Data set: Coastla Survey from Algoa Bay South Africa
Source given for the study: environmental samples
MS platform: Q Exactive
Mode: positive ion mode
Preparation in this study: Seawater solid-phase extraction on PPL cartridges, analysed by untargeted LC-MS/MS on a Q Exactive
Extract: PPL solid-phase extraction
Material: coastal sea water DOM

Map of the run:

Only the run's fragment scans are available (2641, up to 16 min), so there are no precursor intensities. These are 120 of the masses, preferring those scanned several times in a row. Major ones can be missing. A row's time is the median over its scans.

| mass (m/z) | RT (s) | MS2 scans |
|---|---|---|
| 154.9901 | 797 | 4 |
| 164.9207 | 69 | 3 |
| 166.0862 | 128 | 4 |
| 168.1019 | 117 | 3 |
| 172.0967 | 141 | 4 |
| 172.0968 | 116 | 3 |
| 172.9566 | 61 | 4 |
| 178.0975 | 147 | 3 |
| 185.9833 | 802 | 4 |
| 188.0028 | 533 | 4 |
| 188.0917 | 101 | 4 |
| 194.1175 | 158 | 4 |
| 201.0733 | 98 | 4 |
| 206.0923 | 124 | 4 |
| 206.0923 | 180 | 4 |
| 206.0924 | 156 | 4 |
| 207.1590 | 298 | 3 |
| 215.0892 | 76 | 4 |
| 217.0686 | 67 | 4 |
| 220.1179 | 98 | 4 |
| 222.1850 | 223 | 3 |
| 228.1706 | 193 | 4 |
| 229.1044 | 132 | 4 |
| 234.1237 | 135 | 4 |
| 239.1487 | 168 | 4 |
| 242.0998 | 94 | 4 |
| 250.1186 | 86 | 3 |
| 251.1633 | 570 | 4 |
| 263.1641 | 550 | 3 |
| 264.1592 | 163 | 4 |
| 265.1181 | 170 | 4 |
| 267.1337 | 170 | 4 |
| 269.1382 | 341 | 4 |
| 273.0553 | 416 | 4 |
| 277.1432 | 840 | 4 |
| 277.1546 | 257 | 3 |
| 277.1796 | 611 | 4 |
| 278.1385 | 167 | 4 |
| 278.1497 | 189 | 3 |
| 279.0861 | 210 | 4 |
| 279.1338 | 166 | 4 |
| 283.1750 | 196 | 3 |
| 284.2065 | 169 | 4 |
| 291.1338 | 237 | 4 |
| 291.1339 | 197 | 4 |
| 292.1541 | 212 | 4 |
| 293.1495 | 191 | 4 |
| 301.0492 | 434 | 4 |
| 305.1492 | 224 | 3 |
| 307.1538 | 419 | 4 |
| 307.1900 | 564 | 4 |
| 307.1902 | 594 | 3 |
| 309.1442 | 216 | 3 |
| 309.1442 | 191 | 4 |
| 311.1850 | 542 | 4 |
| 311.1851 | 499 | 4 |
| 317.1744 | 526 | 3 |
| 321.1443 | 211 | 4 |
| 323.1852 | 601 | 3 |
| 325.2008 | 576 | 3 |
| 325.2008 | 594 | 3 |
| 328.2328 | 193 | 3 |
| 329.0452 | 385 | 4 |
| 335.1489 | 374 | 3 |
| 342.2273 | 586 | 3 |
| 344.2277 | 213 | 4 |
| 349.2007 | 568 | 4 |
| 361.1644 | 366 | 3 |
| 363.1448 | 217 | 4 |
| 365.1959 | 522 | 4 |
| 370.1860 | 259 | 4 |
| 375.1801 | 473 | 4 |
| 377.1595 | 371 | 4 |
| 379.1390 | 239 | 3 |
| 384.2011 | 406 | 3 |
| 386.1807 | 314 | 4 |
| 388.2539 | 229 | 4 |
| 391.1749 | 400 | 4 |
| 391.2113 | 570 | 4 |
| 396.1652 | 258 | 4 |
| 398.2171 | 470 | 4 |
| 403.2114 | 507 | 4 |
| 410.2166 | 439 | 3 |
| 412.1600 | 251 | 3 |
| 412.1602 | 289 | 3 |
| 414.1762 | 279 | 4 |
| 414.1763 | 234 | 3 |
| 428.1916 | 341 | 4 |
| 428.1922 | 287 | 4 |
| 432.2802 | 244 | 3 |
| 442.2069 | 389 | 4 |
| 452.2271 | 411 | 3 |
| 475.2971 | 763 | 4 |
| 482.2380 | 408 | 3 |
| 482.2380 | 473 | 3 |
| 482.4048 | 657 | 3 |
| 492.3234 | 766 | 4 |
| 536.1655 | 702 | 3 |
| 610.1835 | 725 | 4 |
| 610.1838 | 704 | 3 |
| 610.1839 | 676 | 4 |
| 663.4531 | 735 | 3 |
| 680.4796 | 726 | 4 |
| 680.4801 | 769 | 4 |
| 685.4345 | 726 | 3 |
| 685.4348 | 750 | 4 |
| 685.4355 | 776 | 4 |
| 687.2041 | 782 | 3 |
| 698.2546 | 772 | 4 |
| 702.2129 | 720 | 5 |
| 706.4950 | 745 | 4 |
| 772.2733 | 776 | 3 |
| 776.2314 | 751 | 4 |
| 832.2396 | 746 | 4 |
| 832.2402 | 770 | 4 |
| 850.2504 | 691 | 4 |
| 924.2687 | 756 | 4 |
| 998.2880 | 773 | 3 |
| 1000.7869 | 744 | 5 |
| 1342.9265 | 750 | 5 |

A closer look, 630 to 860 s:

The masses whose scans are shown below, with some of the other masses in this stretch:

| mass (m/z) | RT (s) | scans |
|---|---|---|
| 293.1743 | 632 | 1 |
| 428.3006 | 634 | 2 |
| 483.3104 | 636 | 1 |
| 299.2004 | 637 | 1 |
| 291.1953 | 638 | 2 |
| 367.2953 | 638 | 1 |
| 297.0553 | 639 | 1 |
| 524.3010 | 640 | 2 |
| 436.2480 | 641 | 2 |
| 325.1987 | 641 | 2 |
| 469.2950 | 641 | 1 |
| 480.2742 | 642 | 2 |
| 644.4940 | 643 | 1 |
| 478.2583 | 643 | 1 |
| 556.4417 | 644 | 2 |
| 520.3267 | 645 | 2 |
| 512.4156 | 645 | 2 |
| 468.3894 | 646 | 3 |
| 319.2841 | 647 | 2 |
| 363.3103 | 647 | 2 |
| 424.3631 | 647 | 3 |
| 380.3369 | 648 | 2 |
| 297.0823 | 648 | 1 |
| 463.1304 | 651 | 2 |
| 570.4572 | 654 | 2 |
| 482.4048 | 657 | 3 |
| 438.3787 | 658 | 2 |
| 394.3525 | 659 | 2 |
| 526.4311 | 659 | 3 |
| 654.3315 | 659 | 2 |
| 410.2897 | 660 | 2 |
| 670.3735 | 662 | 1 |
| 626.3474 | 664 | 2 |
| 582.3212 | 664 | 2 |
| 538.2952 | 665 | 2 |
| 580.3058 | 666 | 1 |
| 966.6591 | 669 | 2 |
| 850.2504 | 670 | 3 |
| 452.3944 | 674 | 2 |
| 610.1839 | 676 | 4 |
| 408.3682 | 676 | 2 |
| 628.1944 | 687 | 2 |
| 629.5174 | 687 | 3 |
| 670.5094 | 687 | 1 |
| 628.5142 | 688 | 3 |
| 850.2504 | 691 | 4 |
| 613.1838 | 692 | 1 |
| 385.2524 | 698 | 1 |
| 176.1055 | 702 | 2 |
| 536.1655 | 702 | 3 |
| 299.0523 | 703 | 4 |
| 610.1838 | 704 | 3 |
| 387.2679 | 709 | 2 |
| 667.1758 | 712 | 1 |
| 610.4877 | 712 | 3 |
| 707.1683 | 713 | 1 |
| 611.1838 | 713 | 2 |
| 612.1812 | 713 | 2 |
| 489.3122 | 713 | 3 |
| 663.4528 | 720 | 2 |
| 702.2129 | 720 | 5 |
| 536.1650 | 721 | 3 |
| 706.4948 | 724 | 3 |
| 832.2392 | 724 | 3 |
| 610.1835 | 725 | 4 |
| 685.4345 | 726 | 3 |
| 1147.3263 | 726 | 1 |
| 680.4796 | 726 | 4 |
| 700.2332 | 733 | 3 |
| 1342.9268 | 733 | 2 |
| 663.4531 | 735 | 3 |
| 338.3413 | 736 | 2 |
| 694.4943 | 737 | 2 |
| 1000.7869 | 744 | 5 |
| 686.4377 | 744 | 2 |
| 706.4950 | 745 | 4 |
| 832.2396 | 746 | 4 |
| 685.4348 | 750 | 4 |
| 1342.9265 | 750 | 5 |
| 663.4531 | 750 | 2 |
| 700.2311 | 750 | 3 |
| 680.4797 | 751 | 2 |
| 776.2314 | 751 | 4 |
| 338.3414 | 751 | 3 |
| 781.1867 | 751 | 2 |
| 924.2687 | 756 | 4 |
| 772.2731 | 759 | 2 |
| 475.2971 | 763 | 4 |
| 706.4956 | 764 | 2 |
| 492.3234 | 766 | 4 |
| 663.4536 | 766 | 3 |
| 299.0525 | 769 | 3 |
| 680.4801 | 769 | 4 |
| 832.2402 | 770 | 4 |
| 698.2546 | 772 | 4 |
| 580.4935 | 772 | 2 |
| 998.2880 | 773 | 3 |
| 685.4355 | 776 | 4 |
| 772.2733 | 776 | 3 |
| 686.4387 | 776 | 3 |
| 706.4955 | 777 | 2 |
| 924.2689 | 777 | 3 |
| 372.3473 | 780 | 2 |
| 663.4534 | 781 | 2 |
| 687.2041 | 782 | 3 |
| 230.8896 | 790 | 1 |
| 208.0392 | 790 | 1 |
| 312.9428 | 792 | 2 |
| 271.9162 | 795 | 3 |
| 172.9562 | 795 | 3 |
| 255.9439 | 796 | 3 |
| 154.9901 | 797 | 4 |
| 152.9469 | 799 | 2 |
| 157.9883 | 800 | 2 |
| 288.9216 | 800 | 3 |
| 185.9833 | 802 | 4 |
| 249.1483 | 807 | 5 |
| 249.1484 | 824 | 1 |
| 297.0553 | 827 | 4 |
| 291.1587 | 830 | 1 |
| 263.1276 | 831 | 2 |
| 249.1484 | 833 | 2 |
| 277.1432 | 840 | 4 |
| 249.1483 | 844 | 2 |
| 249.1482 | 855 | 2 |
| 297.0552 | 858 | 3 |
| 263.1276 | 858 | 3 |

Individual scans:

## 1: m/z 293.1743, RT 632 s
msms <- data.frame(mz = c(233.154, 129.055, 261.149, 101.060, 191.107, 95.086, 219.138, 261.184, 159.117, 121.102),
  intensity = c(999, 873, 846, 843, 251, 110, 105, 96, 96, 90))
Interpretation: Likely formula C17H24O4 ([M+H]+, ion C17H25O4+).
Structure candidates for C17H24O4 [M+H]+, most likely first: COC(=O)CCCC(=O)c1cc(C(C)C)c(OC)cc1C (0.11); methyl 5-(4-ethoxy-2,3,6-trimethylphenyl)-5-oxopentanoate, CCOc1cc(C)c(C(=O)CCCC(=O)OC)c(C)c1C (0.06); none of these (0.83)
Peak formulas, by exact mass: m/z 95.086 C7H11+ (loss of C10H14O4); m/z 101.060 C5H9O2+ (loss of C12H16O2); m/z 129.055 C6H9O3+ (loss of C11H16O); m/z 191.107 C12H15O2+ (loss of C5H10O2); m/z 219.138 C14H19O2+ (loss of C3H6O2); m/z 233.154 C15H21O2+ (loss of C2H4O2); m/z 261.149 C16H21O3+ (loss of CH4O)

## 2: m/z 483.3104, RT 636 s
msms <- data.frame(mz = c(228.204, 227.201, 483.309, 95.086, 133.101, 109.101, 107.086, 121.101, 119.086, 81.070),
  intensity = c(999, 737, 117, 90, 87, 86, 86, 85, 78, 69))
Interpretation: The ion is C30H43O5+. A better scan would help confirm this. Much of the strong signal is not assigned to this ion.

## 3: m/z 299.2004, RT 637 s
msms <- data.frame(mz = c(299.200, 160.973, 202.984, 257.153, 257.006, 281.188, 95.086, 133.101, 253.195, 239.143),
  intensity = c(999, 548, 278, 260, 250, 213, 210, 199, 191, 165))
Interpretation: The ion is C20H27O2+.
Peak formulas, by exact mass: m/z 95.086 C7H11+; m/z 239.143 C17H19O+ (loss of C3H8O); m/z 253.195 C19H25+ (loss of CH2O2); m/z 257.153 C17H21O2+ (loss of C3H6); m/z 299.200 C20H27O2+ precursor

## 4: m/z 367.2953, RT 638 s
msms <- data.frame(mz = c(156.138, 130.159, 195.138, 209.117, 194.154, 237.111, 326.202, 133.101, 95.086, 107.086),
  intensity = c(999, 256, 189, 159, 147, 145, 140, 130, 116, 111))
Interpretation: Best ion formula, uncertain: C21H39N2O3+.
Peak formulas, by exact mass: m/z 95.086 C7H11+; m/z 107.086 C8H11+; m/z 130.159 C8H20N+; m/z 156.138 C9H18NO+; m/z 194.154 C12H20NO+ (loss of C9H19NO2); m/z 195.138 C12H19O2+ (loss of C9H20N2O); m/z 209.117 C12H17O3+ (loss of C9H22N2)

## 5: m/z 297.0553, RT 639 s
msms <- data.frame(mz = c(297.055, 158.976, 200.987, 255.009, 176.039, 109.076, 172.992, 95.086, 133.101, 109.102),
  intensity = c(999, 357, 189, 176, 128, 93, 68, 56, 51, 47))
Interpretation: [M+H]+ of C14H14Cl2N2O: imazalil, C=CCOC(Cn1ccnc1)c1ccc(Cl)cc1Cl, or an isomer much like it. Class: Benzene and substituted derivatives.
Structure candidates for C14H14Cl2N2O [M+H]+, most likely first: imazalil, C=CCOC(Cn1ccnc1)c1ccc(Cl)cc1Cl (0.47); none of these (0.53)
Peak formulas, by exact mass: m/z 95.086 C7H11+; m/z 109.076 C6H9N2+ (loss of C8H6Cl2O); m/z 109.102 C8H13+ (loss of C6H2Cl2N2O); m/z 158.976 C7H5Cl2+ (loss of C7H10N2O); m/z 172.992 C8H7Cl2+ (loss of C6H8N2O); m/z 176.039 C11H9Cl+•; m/z 200.987 C9H7Cl2O+ (loss of C5H8N2); m/z 255.009 C11H9Cl2N2O+ (loss of C3H6); m/z 297.055 C14H15Cl2N2O+ precursor

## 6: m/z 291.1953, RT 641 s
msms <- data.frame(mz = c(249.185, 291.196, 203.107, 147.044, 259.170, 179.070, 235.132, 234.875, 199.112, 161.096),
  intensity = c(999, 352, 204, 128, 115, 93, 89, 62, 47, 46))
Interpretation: The ion is C18H27O3+.
Peak formulas, by exact mass: m/z 147.044 C9H7O2+ (loss of C9H20O); m/z 179.070 C10H11O3+ (loss of C8H16); m/z 203.107 C13H15O2+ (loss of C5H12O); m/z 235.132 C14H19O3+ (loss of C4H8); m/z 249.185 C16H25O2+ (loss of C2H2O); m/z 259.170 C17H23O2+ (loss of CH4O); m/z 291.196 C18H27O3+ precursor

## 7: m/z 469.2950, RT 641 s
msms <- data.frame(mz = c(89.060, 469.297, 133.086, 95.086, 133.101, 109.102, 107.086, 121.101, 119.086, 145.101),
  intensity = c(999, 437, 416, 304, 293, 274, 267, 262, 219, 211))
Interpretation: Best ion formula, uncertain: C29H41O5+. A better scan would help confirm this.
Peak formulas, by exact mass: m/z 95.086 C7H11+; m/z 107.086 C8H11+; m/z 109.102 C8H13+; m/z 119.086 C9H11+; m/z 469.297 C29H41O5+ precursor

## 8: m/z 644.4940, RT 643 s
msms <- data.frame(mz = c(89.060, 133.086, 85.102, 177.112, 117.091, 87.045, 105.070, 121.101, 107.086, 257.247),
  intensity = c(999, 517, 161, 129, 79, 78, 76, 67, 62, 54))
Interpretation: [M+NH4]+ of C32H66O11; a weak lead is CCCCCCCCCCCCOCCOCCOCCOCCOCCOCCOCCOCCOCCOCCO or something close to it. Class: Organooxygen compounds.
Peak formulas, by exact mass: m/z 85.102 C6H13+; m/z 87.045 C4H7O2+; m/z 89.060 C4H9O2+; m/z 105.070 C8H9+; m/z 107.086 C8H11+; m/z 117.091 C6H13O2+; m/z 177.112 C8H17O4+; m/z 257.247 C16H33O2+

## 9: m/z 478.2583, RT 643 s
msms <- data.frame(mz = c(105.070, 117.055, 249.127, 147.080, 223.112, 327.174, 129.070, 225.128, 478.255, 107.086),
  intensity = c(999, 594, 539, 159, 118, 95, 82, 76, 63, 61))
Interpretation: Best ion formula, uncertain: C29H36NO5+.
Peak formulas, by exact mass: m/z 105.070 C8H9+; m/z 107.086 C8H11+; m/z 117.055 C5H9O3+; m/z 129.070 C10H9+; m/z 147.080 C10H11O+; m/z 223.112 C16H15O+; m/z 225.128 C16H17O+; m/z 249.127 C18H17O+; m/z 327.174 C24H23O+ (loss of C5H13NO4); m/z 478.255 C29H36NO5+ precursor

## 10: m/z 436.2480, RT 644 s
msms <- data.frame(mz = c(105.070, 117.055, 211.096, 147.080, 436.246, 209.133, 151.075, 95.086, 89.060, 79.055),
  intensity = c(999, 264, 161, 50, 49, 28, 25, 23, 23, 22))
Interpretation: The ion is C27H34NO4+.
Peak formulas, by exact mass: m/z 105.070 C8H9+; m/z 117.055 C5H9O3+; m/z 147.080 C10H11O+; m/z 211.096 C11H15O4+; m/z 436.246 C27H34NO4+ precursor

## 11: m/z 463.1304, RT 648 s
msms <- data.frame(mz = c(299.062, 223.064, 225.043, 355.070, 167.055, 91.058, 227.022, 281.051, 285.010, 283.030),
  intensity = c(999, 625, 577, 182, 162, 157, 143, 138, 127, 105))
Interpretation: Level 2: C23H25F3N2O5S | [M+H-2H2O]+ | O=C(O)C1Cc2cccc(S(=O)(=O)N3C(C)CN(c4ccc(OC(F)(F)F)cc4)CC3C)c2C1.
Peak formulas, by exact mass: m/z 91.058 C4H11S+; m/z 281.051 C16H11NO2S+•; m/z 283.030 C15H9NO3S+•; m/z 299.062 C16H13NO3S+•; m/z 355.070 C19H10F3N2O2+

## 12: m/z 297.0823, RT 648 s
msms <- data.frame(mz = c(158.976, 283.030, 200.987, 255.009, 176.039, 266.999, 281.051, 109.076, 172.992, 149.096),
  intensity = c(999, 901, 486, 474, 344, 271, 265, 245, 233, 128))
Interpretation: By mass alone: 109.076 C6H9N2+. No formula scored well. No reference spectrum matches.

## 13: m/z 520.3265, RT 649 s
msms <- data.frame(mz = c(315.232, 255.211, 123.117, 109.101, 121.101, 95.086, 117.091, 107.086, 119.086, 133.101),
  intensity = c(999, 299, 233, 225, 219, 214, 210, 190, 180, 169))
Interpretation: Best ion formula, uncertain: C29H46NO7+.
Peak formulas, by exact mass: m/z 95.086 C7H11+; m/z 107.086 C8H11+; m/z 109.101 C8H13+; m/z 117.091 C6H13O2+; m/z 119.086 C9H11+; m/z 123.117 C9H15+; m/z 255.211 C19H27+; m/z 315.232 C21H31O2+

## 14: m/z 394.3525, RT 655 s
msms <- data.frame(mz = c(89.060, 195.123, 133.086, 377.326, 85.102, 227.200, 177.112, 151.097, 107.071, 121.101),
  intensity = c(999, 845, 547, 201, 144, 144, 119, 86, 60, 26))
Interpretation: Likely formula C21H44O5 ([M+NH4]+, ion C21H48NO5+).
Structure candidates for C21H44O5 [M+NH4]+, most likely first: 2-[2-[2-(2-tridecoxyethoxy)ethoxy]ethoxy]ethanol, CCCCCCCCCCCCCOCCOCCOCCOCCO (0.13); 2-[2-[2-(2-tridecan-7-yloxyethoxy)ethoxy]ethoxy]ethanol, CCCCCCC(CCCCCC)OCCOCCOCCOCCO (0.06); CCCCCCCCCCCC(C)OCCOCCOCCOCCO (in silico) (0.04); none of these (0.77)
Peak formulas, by exact mass: m/z 85.102 C6H13+; m/z 107.071 C4H11O3+; m/z 151.097 C6H15O4+; m/z 195.123 C8H19O5+ (loss of C13H29N); m/z 377.326 C21H45O5+ (loss of NH3)

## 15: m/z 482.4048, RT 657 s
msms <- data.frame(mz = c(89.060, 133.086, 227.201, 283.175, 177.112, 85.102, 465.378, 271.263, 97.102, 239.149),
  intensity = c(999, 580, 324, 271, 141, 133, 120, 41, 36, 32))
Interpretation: Likely formula C25H52O7 ([M+NH4]+, ion C25H56NO7+).
Peak formulas, by exact mass: m/z 85.102 C6H13+; m/z 227.201 C14H27O2+; m/z 283.175 C12H27O7+ (loss of C13H29N); m/z 465.378 C25H53O7+ (loss of NH3)

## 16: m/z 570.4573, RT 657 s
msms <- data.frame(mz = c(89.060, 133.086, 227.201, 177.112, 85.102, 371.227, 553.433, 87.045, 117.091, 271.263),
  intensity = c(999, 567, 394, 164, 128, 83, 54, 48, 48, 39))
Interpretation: Likely formula C29H60O9 ([M+NH4]+, ion C29H64NO9+).
Peak formulas, by exact mass: m/z 85.102 C6H13+; m/z 87.045 C4H7O2+; m/z 89.060 C4H9O2+; m/z 117.091 C6H13O2+; m/z 177.112 C8H17O4+; m/z 227.201 C14H27O2+; m/z 371.227 C16H35O9+ (loss of C13H29N); m/z 553.433 C29H61O9+ (loss of NH3)

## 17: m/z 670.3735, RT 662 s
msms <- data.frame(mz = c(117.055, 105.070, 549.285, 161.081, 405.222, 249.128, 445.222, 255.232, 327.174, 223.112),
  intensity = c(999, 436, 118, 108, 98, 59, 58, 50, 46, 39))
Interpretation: Candidate ion formulas, none certain: C41H52NO7+, score 0.64. Under C41H52NO7+: assigned ions: 549.285 C33H41O7+, 445.222 C25H33O7+, 405.222 C30H29O+, 327.174 C24H23O+, 255.232 C16H31O2+, 249.128 C18H17O+, 161.081 C7H13O4+, 117.055 C5H9O3+, 105.070 C8H9+. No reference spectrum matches.

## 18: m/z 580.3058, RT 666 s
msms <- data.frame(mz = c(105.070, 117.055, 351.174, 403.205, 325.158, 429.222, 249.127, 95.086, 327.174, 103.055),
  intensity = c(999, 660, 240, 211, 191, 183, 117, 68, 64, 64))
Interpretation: Candidate ion formulas, none certain: C37H42NO5+, score 0.54. Under C37H42NO5+: assigned ions: 429.222 C32H29O+, 403.205 C30H27O+, 351.174 C26H23O+, 327.174 C24H23O+, 325.158 C24H21O+, 249.127 C18H17O+, 117.055 C5H9O3+, 105.070 C8H9+, 103.055 C8H7+, 95.086 C7H11+. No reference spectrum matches.

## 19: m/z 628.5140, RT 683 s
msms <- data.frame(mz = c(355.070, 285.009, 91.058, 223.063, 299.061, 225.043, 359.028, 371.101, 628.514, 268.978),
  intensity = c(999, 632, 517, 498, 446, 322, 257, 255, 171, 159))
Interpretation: Reads as siloxane background ion.

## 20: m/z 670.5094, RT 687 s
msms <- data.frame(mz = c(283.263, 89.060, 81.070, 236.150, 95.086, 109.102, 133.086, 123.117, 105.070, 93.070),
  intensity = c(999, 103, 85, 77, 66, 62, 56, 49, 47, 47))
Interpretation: [M+NH4]+ of C34H68O11; a weak lead is CCCCCCCCCCCCCCCC(=O)OCCOCCOCCOCCOCCOCCOCCOCCOCCO or something close to it.
Structure candidates for C34H68O11 [M+NH4]+, most likely first: CCCCCCCCCCCCCCCC(=O)OCCOCCOCCOCCOCCOCCOCCOCCOCCO (0.42); none of these (0.58)
Peak formulas, by exact mass: m/z 81.070 C6H9+; m/z 89.060 C4H9O2+; m/z 93.070 C7H9+; m/z 95.086 C7H11+; m/z 105.070 C8H9+; m/z 109.102 C8H13+; m/z 123.117 C9H15+; m/z 236.150 C10H22NO5+; m/z 283.263 C18H35O2+

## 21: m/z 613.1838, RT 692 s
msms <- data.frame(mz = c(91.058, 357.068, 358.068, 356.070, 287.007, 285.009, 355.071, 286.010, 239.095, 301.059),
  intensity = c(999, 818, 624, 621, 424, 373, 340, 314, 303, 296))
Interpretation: No formula scored well. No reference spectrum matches.

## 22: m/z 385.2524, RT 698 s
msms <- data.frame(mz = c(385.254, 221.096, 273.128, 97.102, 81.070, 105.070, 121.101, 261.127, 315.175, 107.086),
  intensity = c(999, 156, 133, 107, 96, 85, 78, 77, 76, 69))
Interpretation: Candidate ion formulas, none certain: C28H33O+, score 0.69. Under C28H33O+: peaks explained: 315.175 C23H23O+, 273.128 C20H17O+, 261.127 C19H17O+, 221.096 C16H13O+, 107.086 C8H11+, 105.070 C8H9+, 97.102 C7H13+, 81.070 C6H9+. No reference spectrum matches.

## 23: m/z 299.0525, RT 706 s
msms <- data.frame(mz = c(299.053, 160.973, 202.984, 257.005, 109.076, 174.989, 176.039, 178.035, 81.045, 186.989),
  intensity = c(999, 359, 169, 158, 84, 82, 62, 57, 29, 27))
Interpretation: Best ion formula, uncertain: C14H15Cl2N2O+. What was isolated is the M+2 isotope of that ion.

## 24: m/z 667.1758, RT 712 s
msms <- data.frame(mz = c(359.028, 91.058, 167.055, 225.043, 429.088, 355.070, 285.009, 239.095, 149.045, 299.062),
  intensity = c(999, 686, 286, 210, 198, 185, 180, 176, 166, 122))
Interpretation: Reads as siloxane background ion.

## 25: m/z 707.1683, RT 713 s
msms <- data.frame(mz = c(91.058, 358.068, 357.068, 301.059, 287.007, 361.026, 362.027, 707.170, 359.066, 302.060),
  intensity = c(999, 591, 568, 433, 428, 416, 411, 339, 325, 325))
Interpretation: Candidate ion formulas, none certain: C30H35N4O12S2+, score 0.13. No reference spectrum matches.

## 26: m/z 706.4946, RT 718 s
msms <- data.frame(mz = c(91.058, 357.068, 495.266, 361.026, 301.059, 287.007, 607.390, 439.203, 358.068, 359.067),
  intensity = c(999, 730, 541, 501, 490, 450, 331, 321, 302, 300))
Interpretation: No formula scored well. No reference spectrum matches.

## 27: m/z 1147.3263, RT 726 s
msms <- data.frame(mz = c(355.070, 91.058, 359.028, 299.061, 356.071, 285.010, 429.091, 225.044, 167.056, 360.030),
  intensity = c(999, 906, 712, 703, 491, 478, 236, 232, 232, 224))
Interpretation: Reads as siloxane background ion.

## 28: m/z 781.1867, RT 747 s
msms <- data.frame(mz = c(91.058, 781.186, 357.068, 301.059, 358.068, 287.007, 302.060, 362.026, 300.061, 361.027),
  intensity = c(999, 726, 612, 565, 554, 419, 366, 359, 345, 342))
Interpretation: No formula scored well. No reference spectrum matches.

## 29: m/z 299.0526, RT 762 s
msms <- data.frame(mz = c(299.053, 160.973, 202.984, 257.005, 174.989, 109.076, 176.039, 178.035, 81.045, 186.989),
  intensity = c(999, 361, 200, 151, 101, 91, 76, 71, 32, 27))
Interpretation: Best ion formula, uncertain: C14H15Cl2N2O+. What was isolated is the M+2 isotope of that ion.

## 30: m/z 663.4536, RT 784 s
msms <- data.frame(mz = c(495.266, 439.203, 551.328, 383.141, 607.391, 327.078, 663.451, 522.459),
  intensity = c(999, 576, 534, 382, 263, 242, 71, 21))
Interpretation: Level 2: Tris(2,4-di-tert-butylphenyl)phosphate | C42H63O4P | [M+H]+ | CC(C)(C)c1ccc(OP(=O)(Oc2ccc(C(C)(C)C)cc2C(C)(C)C)Oc2ccc(C(C)(C)C)cc2C(C)(C)C)c(C(C)(C)C)c1 Isomers are not excluded.
Peak formulas, by exact mass: m/z 383.141 C22H24O4P+; m/z 439.203 C26H32O4P+; m/z 495.266 C30H40O4P+ (loss of C12H24); m/z 551.328 C34H48O4P+ (loss of C8H16); m/z 607.391 C38H56O4P+ (loss of C4H8); m/z 663.451 C42H64O4P+ precursor

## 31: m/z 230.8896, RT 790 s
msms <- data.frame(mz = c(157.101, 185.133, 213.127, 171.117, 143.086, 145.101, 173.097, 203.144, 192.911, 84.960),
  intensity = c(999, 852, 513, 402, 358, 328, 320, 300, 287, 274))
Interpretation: Best ion formula, uncertain: C4HBrNaO5+. Much of the strong signal is not assigned to this ion.

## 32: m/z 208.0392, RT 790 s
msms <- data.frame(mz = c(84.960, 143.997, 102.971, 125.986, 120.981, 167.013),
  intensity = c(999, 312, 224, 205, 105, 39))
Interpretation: Likely calcium adduct ion: CaC7H10N3O2+.

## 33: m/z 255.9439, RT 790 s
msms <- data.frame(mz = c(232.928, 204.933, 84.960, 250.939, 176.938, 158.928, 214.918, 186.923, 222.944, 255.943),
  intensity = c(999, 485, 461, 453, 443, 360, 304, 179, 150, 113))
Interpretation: Reads as inorganic or metal-containing ion.

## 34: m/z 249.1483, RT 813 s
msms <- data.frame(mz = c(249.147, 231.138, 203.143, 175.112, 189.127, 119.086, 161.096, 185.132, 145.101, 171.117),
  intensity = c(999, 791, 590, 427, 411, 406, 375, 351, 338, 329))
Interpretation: Level 3: C15H20O3 | [M+H]+ | parthenolide or isomer | C=C1C(=O)OC2C1CCC(C)=CCCC1(C)OC21 Could also be Damsin (C=C1C(=O)OC2C1CCC(C)C1CCC(=O)C12C).
Peak formulas, by exact mass: m/z 119.086 C9H11+ (loss of C6H10O3); m/z 171.117 C13H15+ (loss of C2H6O3); m/z 175.112 C12H15O+ (loss of C3H6O2); m/z 185.132 C14H17+ (loss of CH2O2 + H2O); m/z 189.127 C13H17O+ (loss of C2H4O2); m/z 203.143 C14H19O+ (loss of CH2O2); m/z 231.138 C15H19O2+ (loss of H2O); m/z 249.147 C15H21O3+ precursor

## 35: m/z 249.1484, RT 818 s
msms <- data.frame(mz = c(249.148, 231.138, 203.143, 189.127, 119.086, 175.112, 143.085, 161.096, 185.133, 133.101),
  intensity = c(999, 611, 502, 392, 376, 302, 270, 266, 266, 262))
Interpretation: Likely formula C15H20O3 ([M+H]+, ion C15H21O3+). Class: Prenol lipids.
Peak formulas, by exact mass: m/z 119.086 C9H11+ (loss of C6H10O3); m/z 143.085 C11H11+ (loss of C4H10O3); m/z 175.112 C12H15O+ (loss of C3H6O2); m/z 185.133 C14H17+ (loss of CH2O2 + H2O); m/z 189.127 C13H17O+ (loss of C2H4O2); m/z 203.143 C14H19O+ (loss of CH2O2); m/z 231.138 C15H19O2+ (loss of H2O); m/z 249.148 C15H21O3+ precursor

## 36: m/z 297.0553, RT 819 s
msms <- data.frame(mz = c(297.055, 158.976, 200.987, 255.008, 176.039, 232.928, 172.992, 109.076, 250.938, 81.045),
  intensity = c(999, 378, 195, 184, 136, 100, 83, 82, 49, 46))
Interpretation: Tentative: imazalil (C14H14Cl2N2O, [M+H]+), C(C=C)OC(Cn1ccnc1)c1ccc(Cl)cc1Cl, or a close isomer.
Peak formulas, by exact mass: m/z 81.045 C4H5N2+; m/z 109.076 C6H9N2+ (loss of C8H6Cl2O); m/z 158.976 C7H5Cl2+ (loss of C7H10N2O); m/z 172.992 C8H7Cl2+ (loss of C6H8N2O); m/z 176.039 C11H9Cl+•; m/z 200.987 C9H7Cl2O+ (loss of C5H8N2); m/z 255.008 C11H9Cl2N2O+ (loss of C3H6); m/z 297.055 C14H15Cl2N2O+ precursor

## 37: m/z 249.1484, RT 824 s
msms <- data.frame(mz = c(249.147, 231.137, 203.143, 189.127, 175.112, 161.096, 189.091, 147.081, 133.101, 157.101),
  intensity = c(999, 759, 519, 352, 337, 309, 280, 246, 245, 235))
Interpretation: Likely formula C15H20O3 ([M+H]+, ion C15H21O3+).
Peak formulas, by exact mass: m/z 147.081 C10H11O+ (loss of C5H10O2); m/z 175.112 C12H15O+ (loss of C3H6O2); m/z 189.091 C12H13O2+ (loss of C3H8O); m/z 189.127 C13H17O+ (loss of C2H4O2); m/z 203.143 C14H19O+ (loss of CH2O2); m/z 231.137 C15H19O2+ (loss of H2O); m/z 249.147 C15H21O3+ precursor

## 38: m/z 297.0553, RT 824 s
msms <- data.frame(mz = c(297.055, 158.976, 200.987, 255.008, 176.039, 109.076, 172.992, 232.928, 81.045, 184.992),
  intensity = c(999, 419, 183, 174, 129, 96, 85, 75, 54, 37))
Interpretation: [M+H]+ of C14H14Cl2N2O. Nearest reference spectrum imazalil, C=CCOC(Cn1ccnc1)c1ccc(Cl)cc1Cl; the fit is partial, so an isomer is as likely.
Peak formulas, by exact mass: m/z 81.045 C4H5N2+; m/z 109.076 C6H9N2+ (loss of C8H6Cl2O); m/z 158.976 C7H5Cl2+ (loss of C7H10N2O); m/z 172.992 C8H7Cl2+ (loss of C6H8N2O); m/z 176.039 C11H9Cl+•; m/z 184.992 C9H7Cl2+ (loss of C5H8N2O); m/z 200.987 C9H7Cl2O+ (loss of C5H8N2); m/z 255.008 C11H9Cl2N2O+ (loss of C3H6); m/z 297.055 C14H15Cl2N2O+ precursor

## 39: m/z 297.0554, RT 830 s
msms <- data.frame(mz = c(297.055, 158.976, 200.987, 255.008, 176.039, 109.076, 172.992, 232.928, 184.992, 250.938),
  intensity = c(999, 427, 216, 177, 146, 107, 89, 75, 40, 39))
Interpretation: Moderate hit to imazalil, C=CCOC(Cn1ccnc1)c1ccc(Cl)cc1Cl; C14H14Cl2N2O as [M+H]+. The formula is firmer than the structure.
Peak formulas, by exact mass: m/z 109.076 C6H9N2+ (loss of C8H6Cl2O); m/z 158.976 C7H5Cl2+ (loss of C7H10N2O); m/z 172.992 C8H7Cl2+ (loss of C6H8N2O); m/z 176.039 C11H9Cl+•; m/z 184.992 C9H7Cl2+ (loss of C5H8N2O); m/z 200.987 C9H7Cl2O+ (loss of C5H8N2); m/z 255.008 C11H9Cl2N2O+ (loss of C3H6); m/z 297.055 C14H15Cl2N2O+ precursor

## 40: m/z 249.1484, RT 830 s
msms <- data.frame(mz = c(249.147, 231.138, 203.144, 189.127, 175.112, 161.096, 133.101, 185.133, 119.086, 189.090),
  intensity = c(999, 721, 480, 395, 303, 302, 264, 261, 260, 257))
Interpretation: Formula C15H20O3, ion [M+H]+. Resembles parthenolide (C=C1C(=O)OC2C1CCC(C)=CCCC1(C)OC21) but not peak for peak; possibly an isomer. The isomer Damsin (C=C1C(=O)OC2C1CCC(C)C1CCC(=O)C12C) fits about as well.
Peak formulas, by exact mass: m/z 119.086 C9H11+ (loss of C6H10O3); m/z 175.112 C12H15O+ (loss of C3H6O2); m/z 185.133 C14H17+ (loss of CH2O2 + H2O); m/z 189.090 C12H13O2+ (loss of C3H8O); m/z 189.127 C13H17O+ (loss of C2H4O2); m/z 203.144 C14H19O+ (loss of CH2O2); m/z 231.138 C15H19O2+ (loss of H2O); m/z 249.147 C15H21O3+ precursor

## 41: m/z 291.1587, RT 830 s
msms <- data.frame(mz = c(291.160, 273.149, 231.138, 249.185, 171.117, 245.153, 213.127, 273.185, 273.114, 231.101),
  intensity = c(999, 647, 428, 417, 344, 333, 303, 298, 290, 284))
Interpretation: The ion is C17H23O4+.
Peak formulas, by exact mass: m/z 171.117 C13H15+ (loss of C4H8O4); m/z 213.127 C15H17O+ (loss of C2H6O3); m/z 231.101 C14H15O3+ (loss of C3H8O); m/z 231.138 C15H19O2+ (loss of C2H4O2); m/z 245.153 C16H21O2+ (loss of CH2O2); m/z 273.149 C17H21O3+ (loss of H2O); m/z 291.160 C17H23O4+ precursor

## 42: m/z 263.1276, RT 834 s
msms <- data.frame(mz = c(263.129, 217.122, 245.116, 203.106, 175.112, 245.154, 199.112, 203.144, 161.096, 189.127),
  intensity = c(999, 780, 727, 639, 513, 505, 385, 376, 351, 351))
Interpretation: The ion is C15H19O4+.
Peak formulas, by exact mass: m/z 175.112 C12H15O+ (loss of C3H4O3); m/z 189.127 C13H17O+ (loss of C2H2O3); m/z 199.112 C14H15O+ (loss of CH2O2 + H2O); m/z 203.106 C13H15O2+ (loss of C2H4O2); m/z 217.122 C14H17O2+ (loss of CH2O2); m/z 263.129 C15H19O4+ precursor

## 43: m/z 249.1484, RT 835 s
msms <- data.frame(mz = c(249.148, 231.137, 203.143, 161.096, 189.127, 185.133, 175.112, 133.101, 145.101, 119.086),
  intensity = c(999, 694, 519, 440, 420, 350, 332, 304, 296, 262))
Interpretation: Likely formula C15H20O3 ([M+H]+, ion C15H21O3+).
Peak formulas, by exact mass: m/z 119.086 C9H11+ (loss of C6H10O3); m/z 175.112 C12H15O+ (loss of C3H6O2); m/z 185.133 C14H17+ (loss of CH2O2 + H2O); m/z 189.127 C13H17O+ (loss of C2H4O2); m/z 203.143 C14H19O+ (loss of CH2O2); m/z 231.137 C15H19O2+ (loss of H2O); m/z 249.148 C15H21O3+ precursor

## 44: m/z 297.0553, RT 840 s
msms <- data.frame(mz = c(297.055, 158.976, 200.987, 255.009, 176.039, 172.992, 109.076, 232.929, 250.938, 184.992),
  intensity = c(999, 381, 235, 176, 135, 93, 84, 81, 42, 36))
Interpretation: Tentative: imazalil (C14H14Cl2N2O, [M+H]+), C=CCOC(Cn1ccnc1)c1ccc(Cl)cc1Cl, or a close isomer.
Peak formulas, by exact mass: m/z 109.076 C6H9N2+ (loss of C8H6Cl2O); m/z 158.976 C7H5Cl2+ (loss of C7H10N2O); m/z 172.992 C8H7Cl2+ (loss of C6H8N2O); m/z 176.039 C11H9Cl+•; m/z 184.992 C9H7Cl2+ (loss of C5H8N2O); m/z 200.987 C9H7Cl2O+ (loss of C5H8N2); m/z 255.009 C11H9Cl2N2O+ (loss of C3H6); m/z 297.055 C14H15Cl2N2O+ precursor

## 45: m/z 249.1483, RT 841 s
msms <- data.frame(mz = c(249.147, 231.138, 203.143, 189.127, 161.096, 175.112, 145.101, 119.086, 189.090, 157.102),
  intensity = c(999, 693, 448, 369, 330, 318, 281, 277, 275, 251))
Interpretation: Likely formula C15H20O3 ([M+H]+, ion C15H21O3+).
Peak formulas, by exact mass: m/z 119.086 C9H11+ (loss of C6H10O3); m/z 175.112 C12H15O+ (loss of C3H6O2); m/z 189.090 C12H13O2+ (loss of C3H8O); m/z 189.127 C13H17O+ (loss of C2H4O2); m/z 203.143 C14H19O+ (loss of CH2O2); m/z 231.138 C15H19O2+ (loss of H2O); m/z 249.147 C15H21O3+ precursor

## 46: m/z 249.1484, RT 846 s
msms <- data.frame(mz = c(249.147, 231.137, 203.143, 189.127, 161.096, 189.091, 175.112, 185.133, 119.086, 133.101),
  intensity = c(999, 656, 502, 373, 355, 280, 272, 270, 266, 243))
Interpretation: Likely formula C15H20O3 ([M+H]+, ion C15H21O3+). Class: Prenol lipids.
Peak formulas, by exact mass: m/z 119.086 C9H11+ (loss of C6H10O3); m/z 175.112 C12H15O+ (loss of C3H6O2); m/z 185.133 C14H17+ (loss of CH2O2 + H2O); m/z 189.091 C12H13O2+ (loss of C3H8O); m/z 189.127 C13H17O+ (loss of C2H4O2); m/z 203.143 C14H19O+ (loss of CH2O2); m/z 231.137 C15H19O2+ (loss of H2O); m/z 249.147 C15H21O3+ precursor

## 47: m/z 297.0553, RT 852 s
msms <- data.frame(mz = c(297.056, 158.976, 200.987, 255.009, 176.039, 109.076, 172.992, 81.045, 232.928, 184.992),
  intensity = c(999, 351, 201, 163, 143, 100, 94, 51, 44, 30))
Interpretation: Level 3: C14H14Cl2N2O | [M+H]+ | imazalil or isomer | C=CCOC(Cn1ccnc1)c1ccc(Cl)cc1Cl.
Peak formulas, by exact mass: m/z 81.045 C4H5N2+; m/z 109.076 C6H9N2+ (loss of C8H6Cl2O); m/z 158.976 C7H5Cl2+ (loss of C7H10N2O); m/z 172.992 C8H7Cl2+ (loss of C6H8N2O); m/z 176.039 C11H9Cl+•; m/z 184.992 C9H7Cl2+ (loss of C5H8N2O); m/z 200.987 C9H7Cl2O+ (loss of C5H8N2); m/z 255.009 C11H9Cl2N2O+ (loss of C3H6); m/z 297.056 C14H15Cl2N2O+ precursor

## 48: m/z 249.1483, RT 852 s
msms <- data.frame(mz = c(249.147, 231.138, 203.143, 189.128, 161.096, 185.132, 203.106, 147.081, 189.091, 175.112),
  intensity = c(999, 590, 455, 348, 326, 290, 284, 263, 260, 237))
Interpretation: Likely formula C15H20O3 ([M+H]+, ion C15H21O3+).
Peak formulas, by exact mass: m/z 147.081 C10H11O+ (loss of C5H10O2); m/z 175.112 C12H15O+ (loss of C3H6O2); m/z 185.132 C14H17+ (loss of CH2O2 + H2O); m/z 189.091 C12H13O2+ (loss of C3H8O); m/z 189.128 C13H17O+ (loss of C2H4O2); m/z 203.106 C13H15O2+ (loss of C2H6O); m/z 203.143 C14H19O+ (loss of CH2O2); m/z 231.138 C15H19O2+ (loss of H2O); m/z 249.147 C15H21O3+ precursor

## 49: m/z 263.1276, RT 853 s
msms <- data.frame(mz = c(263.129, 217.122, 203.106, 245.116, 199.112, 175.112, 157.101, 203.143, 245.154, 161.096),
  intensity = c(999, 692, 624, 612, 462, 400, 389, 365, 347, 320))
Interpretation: The ion is C15H19O4+.
Peak formulas, by exact mass: m/z 175.112 C12H15O+ (loss of C3H4O3); m/z 199.112 C14H15O+ (loss of CH2O2 + H2O); m/z 203.106 C13H15O2+ (loss of C2H4O2); m/z 217.122 C14H17O2+ (loss of CH2O2); m/z 245.116 C15H17O3+ (loss of H2O); m/z 263.129 C15H19O4+ precursor

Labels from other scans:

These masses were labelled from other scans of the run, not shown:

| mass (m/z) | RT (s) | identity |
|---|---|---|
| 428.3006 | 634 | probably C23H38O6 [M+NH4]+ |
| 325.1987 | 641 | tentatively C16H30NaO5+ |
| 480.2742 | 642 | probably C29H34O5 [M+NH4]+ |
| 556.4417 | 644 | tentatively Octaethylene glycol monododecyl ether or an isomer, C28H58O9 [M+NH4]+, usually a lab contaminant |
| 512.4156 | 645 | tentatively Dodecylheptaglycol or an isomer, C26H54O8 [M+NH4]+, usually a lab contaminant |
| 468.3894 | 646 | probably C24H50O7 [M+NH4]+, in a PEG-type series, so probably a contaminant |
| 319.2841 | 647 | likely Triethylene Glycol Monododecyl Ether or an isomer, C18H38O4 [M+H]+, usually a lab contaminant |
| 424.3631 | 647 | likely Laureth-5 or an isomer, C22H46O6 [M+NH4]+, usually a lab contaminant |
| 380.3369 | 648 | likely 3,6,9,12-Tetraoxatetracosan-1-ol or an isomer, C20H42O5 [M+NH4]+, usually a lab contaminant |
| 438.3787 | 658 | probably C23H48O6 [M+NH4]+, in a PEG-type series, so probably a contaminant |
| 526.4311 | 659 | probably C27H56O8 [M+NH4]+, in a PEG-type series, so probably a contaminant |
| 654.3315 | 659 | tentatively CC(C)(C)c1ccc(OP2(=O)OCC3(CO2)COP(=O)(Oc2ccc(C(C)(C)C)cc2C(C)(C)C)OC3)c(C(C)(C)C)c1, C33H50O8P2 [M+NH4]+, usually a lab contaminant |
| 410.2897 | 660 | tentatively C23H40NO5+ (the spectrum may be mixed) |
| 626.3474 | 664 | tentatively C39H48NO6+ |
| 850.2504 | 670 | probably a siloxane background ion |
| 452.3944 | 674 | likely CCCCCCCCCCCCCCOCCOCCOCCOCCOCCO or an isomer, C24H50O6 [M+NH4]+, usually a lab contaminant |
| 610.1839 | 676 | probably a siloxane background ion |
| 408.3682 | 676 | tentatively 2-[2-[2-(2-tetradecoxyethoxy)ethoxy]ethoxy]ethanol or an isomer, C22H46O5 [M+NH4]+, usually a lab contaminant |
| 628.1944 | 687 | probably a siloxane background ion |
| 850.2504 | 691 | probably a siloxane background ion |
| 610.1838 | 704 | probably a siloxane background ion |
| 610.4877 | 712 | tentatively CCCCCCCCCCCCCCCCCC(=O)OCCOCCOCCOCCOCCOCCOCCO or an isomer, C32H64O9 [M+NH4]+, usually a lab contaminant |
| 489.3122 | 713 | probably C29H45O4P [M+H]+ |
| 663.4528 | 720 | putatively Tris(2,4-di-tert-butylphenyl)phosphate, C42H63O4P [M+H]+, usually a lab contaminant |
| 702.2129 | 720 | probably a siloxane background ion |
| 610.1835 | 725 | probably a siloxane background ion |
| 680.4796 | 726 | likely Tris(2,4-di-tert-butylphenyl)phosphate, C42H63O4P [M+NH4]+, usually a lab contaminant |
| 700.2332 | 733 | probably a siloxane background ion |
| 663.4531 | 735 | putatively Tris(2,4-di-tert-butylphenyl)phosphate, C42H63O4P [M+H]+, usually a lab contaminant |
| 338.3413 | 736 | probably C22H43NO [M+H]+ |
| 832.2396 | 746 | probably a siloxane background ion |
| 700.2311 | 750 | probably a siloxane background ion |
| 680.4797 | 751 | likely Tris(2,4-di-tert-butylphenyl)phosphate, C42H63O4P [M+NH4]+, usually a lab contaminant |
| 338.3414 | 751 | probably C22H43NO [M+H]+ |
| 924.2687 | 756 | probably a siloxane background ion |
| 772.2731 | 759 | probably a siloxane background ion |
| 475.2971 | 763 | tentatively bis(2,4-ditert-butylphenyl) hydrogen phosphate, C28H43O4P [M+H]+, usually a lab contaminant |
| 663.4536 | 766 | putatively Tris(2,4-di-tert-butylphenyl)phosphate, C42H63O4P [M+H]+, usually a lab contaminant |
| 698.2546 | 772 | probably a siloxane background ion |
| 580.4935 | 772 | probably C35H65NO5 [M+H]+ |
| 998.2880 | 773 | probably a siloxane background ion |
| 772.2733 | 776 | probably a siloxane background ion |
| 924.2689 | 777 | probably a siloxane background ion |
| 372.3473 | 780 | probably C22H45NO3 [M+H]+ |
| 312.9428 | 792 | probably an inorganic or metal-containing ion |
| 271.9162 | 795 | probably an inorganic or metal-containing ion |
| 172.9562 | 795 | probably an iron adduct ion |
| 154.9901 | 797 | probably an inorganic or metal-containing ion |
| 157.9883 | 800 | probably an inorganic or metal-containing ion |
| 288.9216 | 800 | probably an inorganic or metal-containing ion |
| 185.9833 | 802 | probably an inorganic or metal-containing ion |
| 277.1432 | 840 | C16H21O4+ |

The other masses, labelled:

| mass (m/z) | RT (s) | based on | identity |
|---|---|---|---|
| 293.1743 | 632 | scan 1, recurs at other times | probably C17H24O4 [M+H]+ (perhaps background, or a peak's tail) |
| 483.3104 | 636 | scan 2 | probably C30H43O5+ (the spectrum may be mixed) |
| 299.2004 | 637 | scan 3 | C20H27O2+ |
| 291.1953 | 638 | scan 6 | C18H27O3+ |
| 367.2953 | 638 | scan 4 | tentatively C21H39N2O3+ |
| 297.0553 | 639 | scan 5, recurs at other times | imazalil or an isomer, C14H14Cl2N2O [M+H]+ (perhaps background, or a peak's tail) |
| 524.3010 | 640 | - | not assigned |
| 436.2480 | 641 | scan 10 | C27H34NO4+ |
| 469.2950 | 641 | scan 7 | tentatively C29H41O5+ |
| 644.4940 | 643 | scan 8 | tentatively CCCCCCCCCCCCOCCOCCOCCOCCOCCOCCOCCOCCOCCOCCO or an isomer, C32H66O11 [M+NH4]+, usually a lab contaminant |
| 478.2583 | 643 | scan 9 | tentatively C29H36NO5+ |
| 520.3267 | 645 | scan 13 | tentatively C29H46NO7+ |
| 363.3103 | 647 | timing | probably [M+H]+ of the molecule that gives 380.3369 (likely 3,6,9,12-Tetraoxatetracosan-1-ol or an isomer), usually a lab contaminant |
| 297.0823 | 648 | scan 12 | not assigned |
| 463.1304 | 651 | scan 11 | putatively CC1CN(c2ccc(OC(F)(F)F)cc2)CC(C)N1S(=O)(=O)c1cccc2c1CC(C(=O)O)C2, C23H25F3N2O5S [M+H-2H2O]+ |
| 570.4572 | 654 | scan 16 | probably C29H60O9 [M+NH4]+, in a PEG-type series, so probably a contaminant |
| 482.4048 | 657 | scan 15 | probably C25H52O7 [M+NH4]+, in a PEG-type series, so probably a contaminant |
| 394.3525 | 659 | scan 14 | probably C21H44O5 [M+NH4]+, in a PEG-type series, so probably a contaminant |
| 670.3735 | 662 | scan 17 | not assigned |
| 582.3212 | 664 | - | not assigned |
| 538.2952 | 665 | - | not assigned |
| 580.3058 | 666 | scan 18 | not assigned |
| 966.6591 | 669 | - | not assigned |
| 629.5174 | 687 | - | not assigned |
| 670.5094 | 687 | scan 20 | tentatively CCCCCCCCCCCCCCCC(=O)OCCOCCOCCOCCOCCOCCOCCOCCOCCO or an isomer, C34H68O11 [M+NH4]+, usually a lab contaminant |
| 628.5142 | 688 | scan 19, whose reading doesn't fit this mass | not assigned |
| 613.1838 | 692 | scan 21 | not assigned |
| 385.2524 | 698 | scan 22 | not assigned |
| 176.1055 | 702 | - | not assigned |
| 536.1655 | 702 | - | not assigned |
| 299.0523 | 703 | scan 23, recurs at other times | perhaps an isotope peak of C14H15Cl2N2O+ (perhaps background, or a peak's tail) |
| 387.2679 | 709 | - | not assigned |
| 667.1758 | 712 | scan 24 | probably a siloxane background ion |
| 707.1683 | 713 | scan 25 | not assigned |
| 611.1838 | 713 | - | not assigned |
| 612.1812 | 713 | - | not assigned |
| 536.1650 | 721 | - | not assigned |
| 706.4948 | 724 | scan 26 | not assigned |
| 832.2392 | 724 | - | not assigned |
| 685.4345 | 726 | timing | probably [M+Na]+ of the molecule that gives 680.4796 (likely Tris(2,4-di-tert-butylphenyl)phosphate), usually a lab contaminant |
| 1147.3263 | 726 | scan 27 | probably a siloxane background ion |
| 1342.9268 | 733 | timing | probably [2M+NH4]+ of the molecule that gives 663.4531 (putatively Tris(2,4-di-tert-butylphenyl)phosphate), usually a lab contaminant |
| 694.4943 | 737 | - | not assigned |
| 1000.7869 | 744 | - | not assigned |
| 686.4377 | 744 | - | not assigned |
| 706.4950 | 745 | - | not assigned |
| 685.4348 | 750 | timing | probably [M+Na]+ of the molecule that gives 680.4797 (likely Tris(2,4-di-tert-butylphenyl)phosphate), usually a lab contaminant |
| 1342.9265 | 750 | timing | probably [2M+NH4]+ of the molecule that gives 680.4797 (likely Tris(2,4-di-tert-butylphenyl)phosphate), usually a lab contaminant |
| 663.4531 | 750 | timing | probably [M+H]+ of the molecule that gives 680.4797 (likely Tris(2,4-di-tert-butylphenyl)phosphate), usually a lab contaminant |
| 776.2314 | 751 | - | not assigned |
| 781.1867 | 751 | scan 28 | not assigned |
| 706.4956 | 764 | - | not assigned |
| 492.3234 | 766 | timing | probably [M+NH4]+ of the molecule that gives 475.2971 (C28H43O4P), usually a lab contaminant |
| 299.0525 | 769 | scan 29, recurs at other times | perhaps an isotope peak of C14H15Cl2N2O+ (perhaps background, or a peak's tail) |
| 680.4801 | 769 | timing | probably [M+NH4]+ of the molecule that gives 663.4536 (putatively Tris(2,4-di-tert-butylphenyl)phosphate), usually a lab contaminant |
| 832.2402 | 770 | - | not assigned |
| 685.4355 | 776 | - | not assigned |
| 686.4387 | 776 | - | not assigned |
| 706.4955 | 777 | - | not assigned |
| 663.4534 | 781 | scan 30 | putatively Tris(2,4-di-tert-butylphenyl)phosphate, C42H63O4P [M+H]+, usually a lab contaminant |
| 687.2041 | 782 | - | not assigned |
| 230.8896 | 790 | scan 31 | tentatively C4HBrNaO5+ (the spectrum may be mixed) |
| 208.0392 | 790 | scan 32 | probably a calcium adduct ion |
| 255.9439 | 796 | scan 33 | probably an inorganic or metal-containing ion |
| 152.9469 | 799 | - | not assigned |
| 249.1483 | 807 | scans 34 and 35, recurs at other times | tentatively parthenolide or an isomer, C15H20O3 [M+H]+ (perhaps background, or a peak's tail) |
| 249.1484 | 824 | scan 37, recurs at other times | probably C15H20O3 [M+H]+ (perhaps background, or a peak's tail) |
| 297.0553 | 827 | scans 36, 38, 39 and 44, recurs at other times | tentatively imazalil or an isomer, C14H14Cl2N2O [M+H]+ (perhaps background, or a peak's tail) |
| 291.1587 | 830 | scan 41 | C17H23O4+ |
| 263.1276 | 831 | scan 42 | C15H19O4+ |
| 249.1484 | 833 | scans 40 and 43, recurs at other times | tentatively parthenolide or an isomer, C15H20O3 [M+H]+ (perhaps background, or a peak's tail) |
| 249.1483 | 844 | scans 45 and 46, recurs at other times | probably C15H20O3 [M+H]+ (perhaps background, or a peak's tail) |
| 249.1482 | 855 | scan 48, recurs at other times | probably C15H20O3 [M+H]+ (perhaps background, or a peak's tail) |
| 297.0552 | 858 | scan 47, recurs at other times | tentatively imazalil or an isomer, C14H14Cl2N2O [M+H]+ (perhaps background, or a peak's tail) |
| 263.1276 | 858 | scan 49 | C15H19O4+ |

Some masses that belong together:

- At 648 s, 2 masses probably come from one molecule, likely 3,6,9,12-Tetraoxatetracosan-1-ol or an isomer (C20H42O5), usually a lab contaminant: 380.3369 [M+NH4]+ and 363.3103 [M+H]+.
- At 726 s, 2 masses probably come from one molecule, likely Tris(2,4-di-tert-butylphenyl)phosphate (C42H63O4P), usually a lab contaminant: 680.4796 [M+NH4]+ and 685.4345 [M+Na]+.
- At 735 s, 2 masses probably come from one molecule, putatively Tris(2,4-di-tert-butylphenyl)phosphate (C42H63O4P), usually a lab contaminant: 663.4531 [M+H]+ and 1342.9268 [2M+NH4]+.
- At 751 s, 4 masses probably come from one molecule, likely Tris(2,4-di-tert-butylphenyl)phosphate (C42H63O4P), usually a lab contaminant: 680.4797 [M+NH4]+, 663.4531 [M+H]+, 685.4348 [M+Na]+ and 1342.9265 [2M+NH4]+.
- At 763 s, 2 masses probably come from one molecule, tentatively bis(2,4-ditert-butylphenyl) hydrogen phosphate (C28H43O4P), usually a lab contaminant: 475.2971 [M+H]+ and 492.3234 [M+NH4]+.
- At 766 s, 2 masses probably come from one molecule, putatively Tris(2,4-di-tert-butylphenyl)phosphate (C42H63O4P), usually a lab contaminant: 663.4536 [M+H]+ and 680.4801 [M+NH4]+.